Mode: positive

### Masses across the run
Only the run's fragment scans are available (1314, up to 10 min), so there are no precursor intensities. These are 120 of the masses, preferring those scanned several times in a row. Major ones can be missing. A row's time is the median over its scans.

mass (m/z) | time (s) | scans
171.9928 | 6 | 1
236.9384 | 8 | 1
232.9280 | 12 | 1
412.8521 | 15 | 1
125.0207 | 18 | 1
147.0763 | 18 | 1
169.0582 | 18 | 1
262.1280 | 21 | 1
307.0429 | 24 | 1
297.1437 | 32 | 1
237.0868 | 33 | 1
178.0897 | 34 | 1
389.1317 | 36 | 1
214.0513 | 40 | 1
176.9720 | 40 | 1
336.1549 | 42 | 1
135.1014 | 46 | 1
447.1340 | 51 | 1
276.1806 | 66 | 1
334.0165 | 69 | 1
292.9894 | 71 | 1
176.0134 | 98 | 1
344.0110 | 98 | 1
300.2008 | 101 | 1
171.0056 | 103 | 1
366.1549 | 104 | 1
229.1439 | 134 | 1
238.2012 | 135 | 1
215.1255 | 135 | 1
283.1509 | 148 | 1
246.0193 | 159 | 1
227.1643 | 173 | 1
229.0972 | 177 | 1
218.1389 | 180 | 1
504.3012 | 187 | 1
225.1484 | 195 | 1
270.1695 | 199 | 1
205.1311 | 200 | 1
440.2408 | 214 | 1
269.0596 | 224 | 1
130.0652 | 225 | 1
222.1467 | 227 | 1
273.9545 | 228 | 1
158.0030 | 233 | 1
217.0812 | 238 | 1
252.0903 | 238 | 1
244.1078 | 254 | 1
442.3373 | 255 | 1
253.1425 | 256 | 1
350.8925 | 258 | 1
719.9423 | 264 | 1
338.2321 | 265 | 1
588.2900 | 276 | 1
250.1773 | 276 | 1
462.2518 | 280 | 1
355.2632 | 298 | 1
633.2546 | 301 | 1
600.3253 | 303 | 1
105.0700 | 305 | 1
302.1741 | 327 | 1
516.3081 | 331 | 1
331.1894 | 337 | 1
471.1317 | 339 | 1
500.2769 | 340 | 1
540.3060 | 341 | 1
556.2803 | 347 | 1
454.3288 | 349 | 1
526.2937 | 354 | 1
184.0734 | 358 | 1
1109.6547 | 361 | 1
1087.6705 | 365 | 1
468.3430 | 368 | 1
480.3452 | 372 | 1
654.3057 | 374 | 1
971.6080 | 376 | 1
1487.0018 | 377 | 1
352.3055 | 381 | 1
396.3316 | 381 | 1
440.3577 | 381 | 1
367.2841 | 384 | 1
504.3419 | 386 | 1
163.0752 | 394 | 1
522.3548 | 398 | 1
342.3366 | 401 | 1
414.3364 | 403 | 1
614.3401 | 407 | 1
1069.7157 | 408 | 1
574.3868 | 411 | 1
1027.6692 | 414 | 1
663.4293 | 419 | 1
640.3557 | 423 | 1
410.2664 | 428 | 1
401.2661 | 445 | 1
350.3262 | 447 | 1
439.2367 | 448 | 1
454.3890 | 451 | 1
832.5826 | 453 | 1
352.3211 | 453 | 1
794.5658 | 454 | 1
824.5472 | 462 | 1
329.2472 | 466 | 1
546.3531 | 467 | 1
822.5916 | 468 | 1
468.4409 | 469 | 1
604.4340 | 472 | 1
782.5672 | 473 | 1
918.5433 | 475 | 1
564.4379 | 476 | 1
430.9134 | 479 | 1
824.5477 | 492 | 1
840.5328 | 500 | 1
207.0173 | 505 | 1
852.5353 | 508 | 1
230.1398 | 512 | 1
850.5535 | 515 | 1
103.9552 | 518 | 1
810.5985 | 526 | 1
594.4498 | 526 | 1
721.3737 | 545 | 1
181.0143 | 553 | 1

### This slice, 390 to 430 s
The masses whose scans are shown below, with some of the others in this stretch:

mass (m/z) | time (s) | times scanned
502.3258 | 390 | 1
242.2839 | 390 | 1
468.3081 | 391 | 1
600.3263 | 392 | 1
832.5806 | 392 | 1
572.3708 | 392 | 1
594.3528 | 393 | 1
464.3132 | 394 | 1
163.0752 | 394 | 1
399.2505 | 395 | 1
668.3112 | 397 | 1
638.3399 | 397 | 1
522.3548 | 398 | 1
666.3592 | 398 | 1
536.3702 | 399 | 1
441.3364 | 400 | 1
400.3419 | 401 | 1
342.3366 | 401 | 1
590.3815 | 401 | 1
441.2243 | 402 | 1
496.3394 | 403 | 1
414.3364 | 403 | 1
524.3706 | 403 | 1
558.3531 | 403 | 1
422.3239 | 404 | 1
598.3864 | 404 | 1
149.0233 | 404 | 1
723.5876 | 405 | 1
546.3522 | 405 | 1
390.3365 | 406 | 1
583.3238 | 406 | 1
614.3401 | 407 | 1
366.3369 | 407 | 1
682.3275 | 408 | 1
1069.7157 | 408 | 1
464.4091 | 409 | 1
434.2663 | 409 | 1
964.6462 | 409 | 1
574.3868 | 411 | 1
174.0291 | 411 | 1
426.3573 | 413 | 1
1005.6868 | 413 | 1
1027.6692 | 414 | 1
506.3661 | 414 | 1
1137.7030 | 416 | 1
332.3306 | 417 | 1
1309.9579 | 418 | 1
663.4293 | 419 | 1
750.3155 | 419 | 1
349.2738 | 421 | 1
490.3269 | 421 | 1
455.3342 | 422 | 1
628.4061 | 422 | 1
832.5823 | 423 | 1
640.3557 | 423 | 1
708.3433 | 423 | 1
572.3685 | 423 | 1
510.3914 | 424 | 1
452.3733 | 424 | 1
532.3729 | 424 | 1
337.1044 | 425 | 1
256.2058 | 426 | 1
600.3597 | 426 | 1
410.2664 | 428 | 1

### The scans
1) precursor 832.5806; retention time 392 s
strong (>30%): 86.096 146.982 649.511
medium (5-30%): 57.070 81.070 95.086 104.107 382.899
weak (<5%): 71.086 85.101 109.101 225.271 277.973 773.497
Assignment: Ion formula probably C48H83NO8P+. This scan alone may not settle the call.
Peak assignments: 57.070: C4H9+; 71.086: C5H11+; 81.070: C6H9+; 85.101: C6H13+; 86.096: C5H12N+; 95.086: C7H11+; 104.107: C5H14NO+; 109.101: C8H13+

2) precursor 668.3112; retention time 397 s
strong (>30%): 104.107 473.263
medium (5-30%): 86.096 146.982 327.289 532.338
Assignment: By mass alone: 104.107 C5H14NO+, 86.096 C5H12N+. No confident formula. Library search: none.

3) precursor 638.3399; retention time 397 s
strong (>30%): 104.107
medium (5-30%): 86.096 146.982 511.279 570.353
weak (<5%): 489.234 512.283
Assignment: By mass alone: 104.107 C5H14NO+, 86.096 C5H12N+. No confident formula. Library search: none.

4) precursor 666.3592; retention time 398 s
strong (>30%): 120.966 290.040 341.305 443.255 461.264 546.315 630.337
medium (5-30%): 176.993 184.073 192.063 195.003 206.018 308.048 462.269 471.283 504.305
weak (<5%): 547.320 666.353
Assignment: Ion formula probably C29H58NNaO12P+.
Peak assignments: 176.993: C3H7NaO5P+; 195.003: C3H9NaO6P+; 206.018: C4H10NNaO5P+; 290.040: C8H14NNaO7P+; 341.305: C21H41O3+; 461.264: C21H43NaO7P+; 471.283: C23H45NaO6P+; 504.305: C23H48NNaO7P+; 546.315: C25H50NNaO8P+; 666.353: precursor

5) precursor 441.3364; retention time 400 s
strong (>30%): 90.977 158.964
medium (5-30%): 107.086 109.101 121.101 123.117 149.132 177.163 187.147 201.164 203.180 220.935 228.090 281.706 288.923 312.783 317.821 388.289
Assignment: Ion formula probably C29H45O3+. This scan alone may not settle the call.

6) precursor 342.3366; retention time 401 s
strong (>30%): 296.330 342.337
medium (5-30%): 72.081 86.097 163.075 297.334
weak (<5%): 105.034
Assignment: [M+H]+ of C21H43NO2; a weak lead is 2-(hexadecylamino)-3-methylbutanoic acid, CCCCCCCCCCCCCCCCNC(C(=O)O)C(C)C or something close to it. Class: Carboxylic acids and derivatives.
Peak assignments: 72.081: C4H10N+; 86.097: C5H12N+; 296.330: C20H42N+ (CH2O2 lost); 342.337: precursor

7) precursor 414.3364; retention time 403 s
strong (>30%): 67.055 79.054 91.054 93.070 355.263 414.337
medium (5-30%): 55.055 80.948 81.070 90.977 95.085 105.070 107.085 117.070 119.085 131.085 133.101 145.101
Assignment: Likely the lipid FA 22:6 ester of choline (C27H44NO2, [M]+).
Peak assignments: 55.055: C4H7+; 67.055: C5H7+; 79.054: C6H7+; 81.070: C6H9+; 91.054: C7H7+; 93.070: C7H9+; 95.085: C7H11+; 105.070: C8H9+; 107.085: C8H11+; 117.070: C9H9+; 119.085: C9H11+; 131.085: C10H11+; 133.101: C10H13+; 145.101: C11H13+; 355.263: C24H35O2+ (C3H9N lost); 414.337: precursor

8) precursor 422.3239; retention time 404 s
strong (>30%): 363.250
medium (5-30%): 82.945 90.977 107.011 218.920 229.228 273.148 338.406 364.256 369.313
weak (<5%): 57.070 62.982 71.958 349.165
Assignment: A weak lead: CAR 16:0, C23H45NO4, [M+Na]+. This scan alone may not settle the call.
Peak assignments: 57.070: C4H9+; 107.011: C4H4NaO2+; 363.250: C20H36NaO4+ (C3H9N lost)

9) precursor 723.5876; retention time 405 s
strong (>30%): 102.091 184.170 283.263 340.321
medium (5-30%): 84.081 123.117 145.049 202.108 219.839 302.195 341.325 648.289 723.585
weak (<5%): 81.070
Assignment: Ion formula probably C42H79N2O7+.
Peak assignments: 81.070: C6H9+; 84.081: C5H10N+; 102.091: C5H12NO+; 123.117: C9H15+; 145.049: C6H9O4+; 184.170: C11H22NO+; 202.108: C9H16NO4+; 283.263: C18H35O2+; 302.195: C15H28NO5+; 340.321: C21H42NO2+; 723.585: precursor

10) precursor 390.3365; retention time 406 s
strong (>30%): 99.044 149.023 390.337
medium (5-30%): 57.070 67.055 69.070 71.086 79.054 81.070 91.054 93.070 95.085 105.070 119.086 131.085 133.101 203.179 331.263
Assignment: Ion formula probably C25H44NO2+.
Peak assignments: 57.070: C4H9+; 67.055: C5H7+; 69.070: C5H9+; 71.086: C5H11+; 79.054: C6H7+; 81.070: C6H9+; 91.054: C7H7+; 93.070: C7H9+; 95.085: C7H11+; 99.044: C5H7O2+; 105.070: C8H9+; 119.086: C9H11+; 131.085: C10H11+; 133.101: C10H13+; 203.179: C15H23+; 331.263: C22H35O2+ (C3H9N lost); 390.337: precursor

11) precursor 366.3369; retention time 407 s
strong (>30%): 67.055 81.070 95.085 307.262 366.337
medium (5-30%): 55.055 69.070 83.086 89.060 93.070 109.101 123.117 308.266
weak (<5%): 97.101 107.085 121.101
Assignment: A weak lead: FA 18:2 ester of choline, C23H44NO2, [M]+.
Peak assignments: 55.055: C4H7+; 67.055: C5H7+; 69.070: C5H9+; 81.070: C6H9+; 83.086: C6H11+; 93.070: C7H9+; 95.085: C7H11+; 97.101: C7H13+; 107.085: C8H11+; 109.101: C8H13+; 121.101: C9H13+; 123.117: C9H15+; 307.262: C20H35O2+ (C3H9N lost); 366.337: precursor

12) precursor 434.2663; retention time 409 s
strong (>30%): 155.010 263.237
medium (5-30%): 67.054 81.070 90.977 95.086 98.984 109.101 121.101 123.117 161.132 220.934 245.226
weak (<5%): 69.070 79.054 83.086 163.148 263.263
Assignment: Ion formula probably C21H41NO6P+.
Peak assignments: 67.054: C5H7+; 69.070: C5H9+; 79.054: C6H7+; 81.070: C6H9+; 83.086: C6H11+; 95.086: C7H11+; 98.984: H4O4P+; 109.101: C8H13+; 121.101: C9H13+; 123.117: C9H15+; 155.010: C3H8O5P+; 161.132: C12H17+; 163.148: C12H19+; 245.226: C18H29+; 263.237: C18H31O+
Structure candidates for C21H37O6P [M+NH4]+, most likely first: CPA(18:2(9Z,12Z)/0:0), CCCCCC=CCC=CCCCCCCCC(=O)OCC1COP(=O)(O)O1 (0.44); none of these (0.56)

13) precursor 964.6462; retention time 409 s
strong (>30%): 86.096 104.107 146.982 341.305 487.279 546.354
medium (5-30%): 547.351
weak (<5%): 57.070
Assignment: Ion formula probably C46H97N2O14P2+. What was isolated is the M+1 isotope of that ion.

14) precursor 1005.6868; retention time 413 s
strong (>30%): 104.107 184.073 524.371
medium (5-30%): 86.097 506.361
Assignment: By mass alone: 104.107 C5H14NO+, 86.097 C5H12N+. No confident formula. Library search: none.

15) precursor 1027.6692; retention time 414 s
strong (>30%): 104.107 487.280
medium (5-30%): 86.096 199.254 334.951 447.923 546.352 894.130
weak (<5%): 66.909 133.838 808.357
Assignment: By mass alone: 104.107 C5H14NO+, 86.096 C5H12N+. No confident formula. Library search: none.

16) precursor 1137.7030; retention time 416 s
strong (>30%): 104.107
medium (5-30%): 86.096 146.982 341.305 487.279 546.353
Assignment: By mass alone: 104.107 C5H14NO+, 86.096 C5H12N+. No confident formula. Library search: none.

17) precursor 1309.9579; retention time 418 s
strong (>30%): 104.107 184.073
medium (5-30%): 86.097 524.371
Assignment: By mass alone: 104.107 C5H14NO+, 86.097 C5H12N+. No confident formula. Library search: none.

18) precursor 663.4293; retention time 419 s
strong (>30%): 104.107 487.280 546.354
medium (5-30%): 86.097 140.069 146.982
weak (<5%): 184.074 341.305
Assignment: Ion formula probably C31H65N2NaO9P+. Another ion of the same compound would help confirm this.
Peak assignments: 86.097: C5H12N+; 104.107: C5H14NO+; 140.069: C5H11NNaO2+; 146.982: C2H5NaO4P+

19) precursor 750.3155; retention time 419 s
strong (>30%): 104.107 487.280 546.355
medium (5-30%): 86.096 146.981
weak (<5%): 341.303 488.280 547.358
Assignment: By mass alone: 104.107 C5H14NO+, 86.096 C5H12N+. No confident formula. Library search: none.

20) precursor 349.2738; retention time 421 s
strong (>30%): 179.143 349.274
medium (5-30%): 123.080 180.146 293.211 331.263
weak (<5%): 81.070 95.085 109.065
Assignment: [M+H]+ of C22H36O3; a weak lead is 12,15-Epoxy-13,14-dimethyleicosa-10,12,14-trienoic acid, CCCCCc1oc(C=CCCCCCCCCC(=O)O)c(C)c1C or something close to it.
Peak assignments: 81.070: C6H9+; 95.085: C7H11+; 109.065: C7H9O+; 123.080: C8H11O+; 179.143: C12H19O+; 293.211: C18H29O3+ (C4H8 lost); 331.263: C22H35O2+ (H2O lost); 349.274: precursor
Structure candidates for C22H36O3 [M+H]+, most likely first: 12,15-Epoxy-13,14-dimethyleicosa-10,12,14-trienoic acid, CCCCCc1oc(C=CCCCCCCCCC(=O)O)c(C)c1C (0.49); 10-(4-octylfuran-3-yl)dec-8-enoic acid, CCCCCCCCc1cocc1CC=CCCCCCCC(=O)O (0.04); none of these (0.47)

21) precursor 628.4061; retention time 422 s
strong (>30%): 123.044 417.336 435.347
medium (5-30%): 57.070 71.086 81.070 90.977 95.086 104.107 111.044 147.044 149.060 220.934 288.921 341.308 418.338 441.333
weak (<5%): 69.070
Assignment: By mass alone: 123.044 C7H7O2+, 104.107 C5H14NO+, 95.086 C7H11+, 81.070 C6H9+, 71.086 C5H11+, 57.070 C4H9+. No confident formula. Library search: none.

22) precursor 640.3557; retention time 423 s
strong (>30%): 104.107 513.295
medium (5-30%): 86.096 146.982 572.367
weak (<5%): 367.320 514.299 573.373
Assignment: By mass alone: 104.107 C5H14NO+, 86.096 C5H12N+. No confident formula. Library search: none.

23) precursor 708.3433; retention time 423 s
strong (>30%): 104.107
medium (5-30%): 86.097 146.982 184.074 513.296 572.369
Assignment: By mass alone: 104.107 C5H14NO+, 86.097 C5H12N+. No confident formula. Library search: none.

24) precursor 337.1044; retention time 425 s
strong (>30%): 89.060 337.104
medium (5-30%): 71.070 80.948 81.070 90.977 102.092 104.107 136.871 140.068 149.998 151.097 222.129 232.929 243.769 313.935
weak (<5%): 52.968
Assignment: Composition C18H18NaO5+; not identified further. Another ion of the same compound would help confirm this.

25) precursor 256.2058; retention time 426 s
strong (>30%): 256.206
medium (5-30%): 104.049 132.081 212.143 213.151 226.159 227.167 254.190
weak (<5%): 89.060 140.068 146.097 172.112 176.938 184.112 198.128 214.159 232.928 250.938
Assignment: Ion formula probably C18H26N+.
Peak assignments: 104.049: C7H6N+; 132.081: C9H10N+; 146.097: C10H12N+; 172.112: C12H14N+ (C6H12 lost); 184.112: C13H14N+ (C5H12 lost); 198.128: C14H16N+ (C4H10 lost); 212.143: C15H18N+ (C3H8 lost); 213.151: C15H19N+•; 214.159: C15H20N+ (C3H6 lost); 226.159: C16H20N+ (C2H6 lost); 227.167: C16H21N+•; 256.206: precursor

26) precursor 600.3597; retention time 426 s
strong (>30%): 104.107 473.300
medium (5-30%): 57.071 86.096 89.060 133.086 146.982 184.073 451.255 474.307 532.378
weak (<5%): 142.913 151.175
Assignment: By mass alone: 133.086 C6H13O3+, 104.107 C5H14NO+, 89.060 C4H9O2+, 86.096 C5H12N+, 57.071 C4H9+. No confident formula. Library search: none.

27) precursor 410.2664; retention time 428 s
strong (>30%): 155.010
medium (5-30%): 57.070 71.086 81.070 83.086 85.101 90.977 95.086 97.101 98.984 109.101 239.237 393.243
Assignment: [M+NH4]+ of C19H37O6P; probably CPA(16:0/0:0), CCCCCCCCCCCCCCCC(=O)OCC1COP(=O)(O)O1 or a near isomer.
Peak assignments: 57.070: C4H9+; 71.086: C5H11+; 81.070: C6H9+; 83.086: C6H11+; 85.101: C6H13+; 95.086: C7H11+; 97.101: C7H13+; 98.984: H4O4P+; 109.101: C8H13+; 155.010: C3H8O5P+; 239.237: C16H31O+

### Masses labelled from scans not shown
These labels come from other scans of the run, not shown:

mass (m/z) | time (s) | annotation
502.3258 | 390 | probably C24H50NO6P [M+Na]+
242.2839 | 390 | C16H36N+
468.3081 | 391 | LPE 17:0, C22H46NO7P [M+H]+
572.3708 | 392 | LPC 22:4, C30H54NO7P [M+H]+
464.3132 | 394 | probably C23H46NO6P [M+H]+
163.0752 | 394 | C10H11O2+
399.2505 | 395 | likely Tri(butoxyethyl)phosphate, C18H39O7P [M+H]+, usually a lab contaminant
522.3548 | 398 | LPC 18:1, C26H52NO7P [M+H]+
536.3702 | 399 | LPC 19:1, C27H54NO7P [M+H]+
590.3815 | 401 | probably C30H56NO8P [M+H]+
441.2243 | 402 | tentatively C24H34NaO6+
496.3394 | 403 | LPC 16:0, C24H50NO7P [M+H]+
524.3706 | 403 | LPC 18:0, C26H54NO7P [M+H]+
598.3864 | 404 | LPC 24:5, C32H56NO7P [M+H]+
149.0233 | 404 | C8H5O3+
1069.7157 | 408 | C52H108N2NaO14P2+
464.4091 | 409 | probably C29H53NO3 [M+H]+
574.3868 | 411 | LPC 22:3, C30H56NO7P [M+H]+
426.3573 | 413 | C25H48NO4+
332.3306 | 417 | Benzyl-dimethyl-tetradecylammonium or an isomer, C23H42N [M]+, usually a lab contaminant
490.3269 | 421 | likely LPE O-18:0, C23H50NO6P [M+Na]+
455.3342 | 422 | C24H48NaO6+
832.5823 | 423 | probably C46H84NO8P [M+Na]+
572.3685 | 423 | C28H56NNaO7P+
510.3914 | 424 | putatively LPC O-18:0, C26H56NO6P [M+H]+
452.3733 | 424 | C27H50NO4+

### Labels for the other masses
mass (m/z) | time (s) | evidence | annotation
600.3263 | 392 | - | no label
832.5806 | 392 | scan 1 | tentatively C48H83NO8P+
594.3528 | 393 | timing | probably [M+Na]+ of the molecule that gives 572.3708 (LPC 22:4)
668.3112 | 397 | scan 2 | no label
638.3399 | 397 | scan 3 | no label
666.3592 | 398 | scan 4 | tentatively C29H58NNaO12P+
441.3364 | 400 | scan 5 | tentatively C29H45O3+
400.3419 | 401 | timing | probably [M+H]+ of the molecule that gives 422.3239 (tentatively CAR 16:0)
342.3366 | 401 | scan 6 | tentatively 2-(hexadecylamino)-3-methylbutanoic acid or an isomer, C21H43NO2 [M+H]+
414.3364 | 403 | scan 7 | likely FA 22:6 ester of choline, C27H44NO2 [M]+
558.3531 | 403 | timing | probably [M+Na]+ of the molecule that gives 536.3702 (LPC 19:1)
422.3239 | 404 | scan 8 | tentatively CAR 16:0, C23H45NO4 [M+Na]+
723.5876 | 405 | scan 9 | tentatively C42H79N2O7+
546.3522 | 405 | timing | probably [M+Na]+ of the molecule that gives 524.3706 (LPC 18:0)
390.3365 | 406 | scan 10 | tentatively C25H44NO2+
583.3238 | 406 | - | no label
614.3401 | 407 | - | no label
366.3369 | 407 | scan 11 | tentatively FA 18:2 ester of choline, C23H44NO2 [M]+
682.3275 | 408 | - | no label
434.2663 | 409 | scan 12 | tentatively C21H41NO6P+
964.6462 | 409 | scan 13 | perhaps an isotope peak of C46H97N2O14P2+
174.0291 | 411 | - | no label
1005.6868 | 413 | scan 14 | no label
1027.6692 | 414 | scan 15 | no label
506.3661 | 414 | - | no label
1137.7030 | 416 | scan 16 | no label
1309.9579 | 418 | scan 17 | no label
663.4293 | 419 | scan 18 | tentatively C31H65N2NaO9P+
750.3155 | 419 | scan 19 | no label
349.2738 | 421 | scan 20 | tentatively 12,15-Epoxy-13,14-dimethyleicosa-10,12,14-trienoic acid or an isomer, C22H36O3 [M+H]+
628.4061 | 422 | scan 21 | no label
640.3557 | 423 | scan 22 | no label
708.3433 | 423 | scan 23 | no label
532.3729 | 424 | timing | probably [M+Na]+ of the molecule that gives 510.3914 (putatively LPC O-18:0)
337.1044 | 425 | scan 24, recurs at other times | probably C18H18NaO5+ (perhaps background, or a peak's tail)
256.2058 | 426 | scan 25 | tentatively C18H26N+
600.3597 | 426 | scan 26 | no label
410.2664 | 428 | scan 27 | likely CPA(16:0/0:0) or an isomer, C19H37O6P [M+NH4]+

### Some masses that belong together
- At 392 s, 2 masses probably come from one molecule, LPC 22:4 (C30H54NO7P): 572.3708 [M+H]+ and 594.3528 [M+Na]+.
- At 399 s, 2 masses probably come from one molecule, LPC 19:1 (C27H54NO7P): 536.3702 [M+H]+ and 558.3531 [M+Na]+.
- At 403 s, 2 masses probably come from one molecule, LPC 18:0 (C26H54NO7P): 524.3706 [M+H]+ and 546.3522 [M+Na]+.
- At 404 s, 2 masses probably come from one molecule, tentatively CAR 16:0 (C23H45NO4): 422.3239 [M+Na]+ and 400.3419 [M+H]+.
- At 424 s, 2 masses probably come from one molecule, putatively LPC O-18:0 (C26H56NO6P): 510.3914 [M+H]+ and 532.3729 [M+Na]+.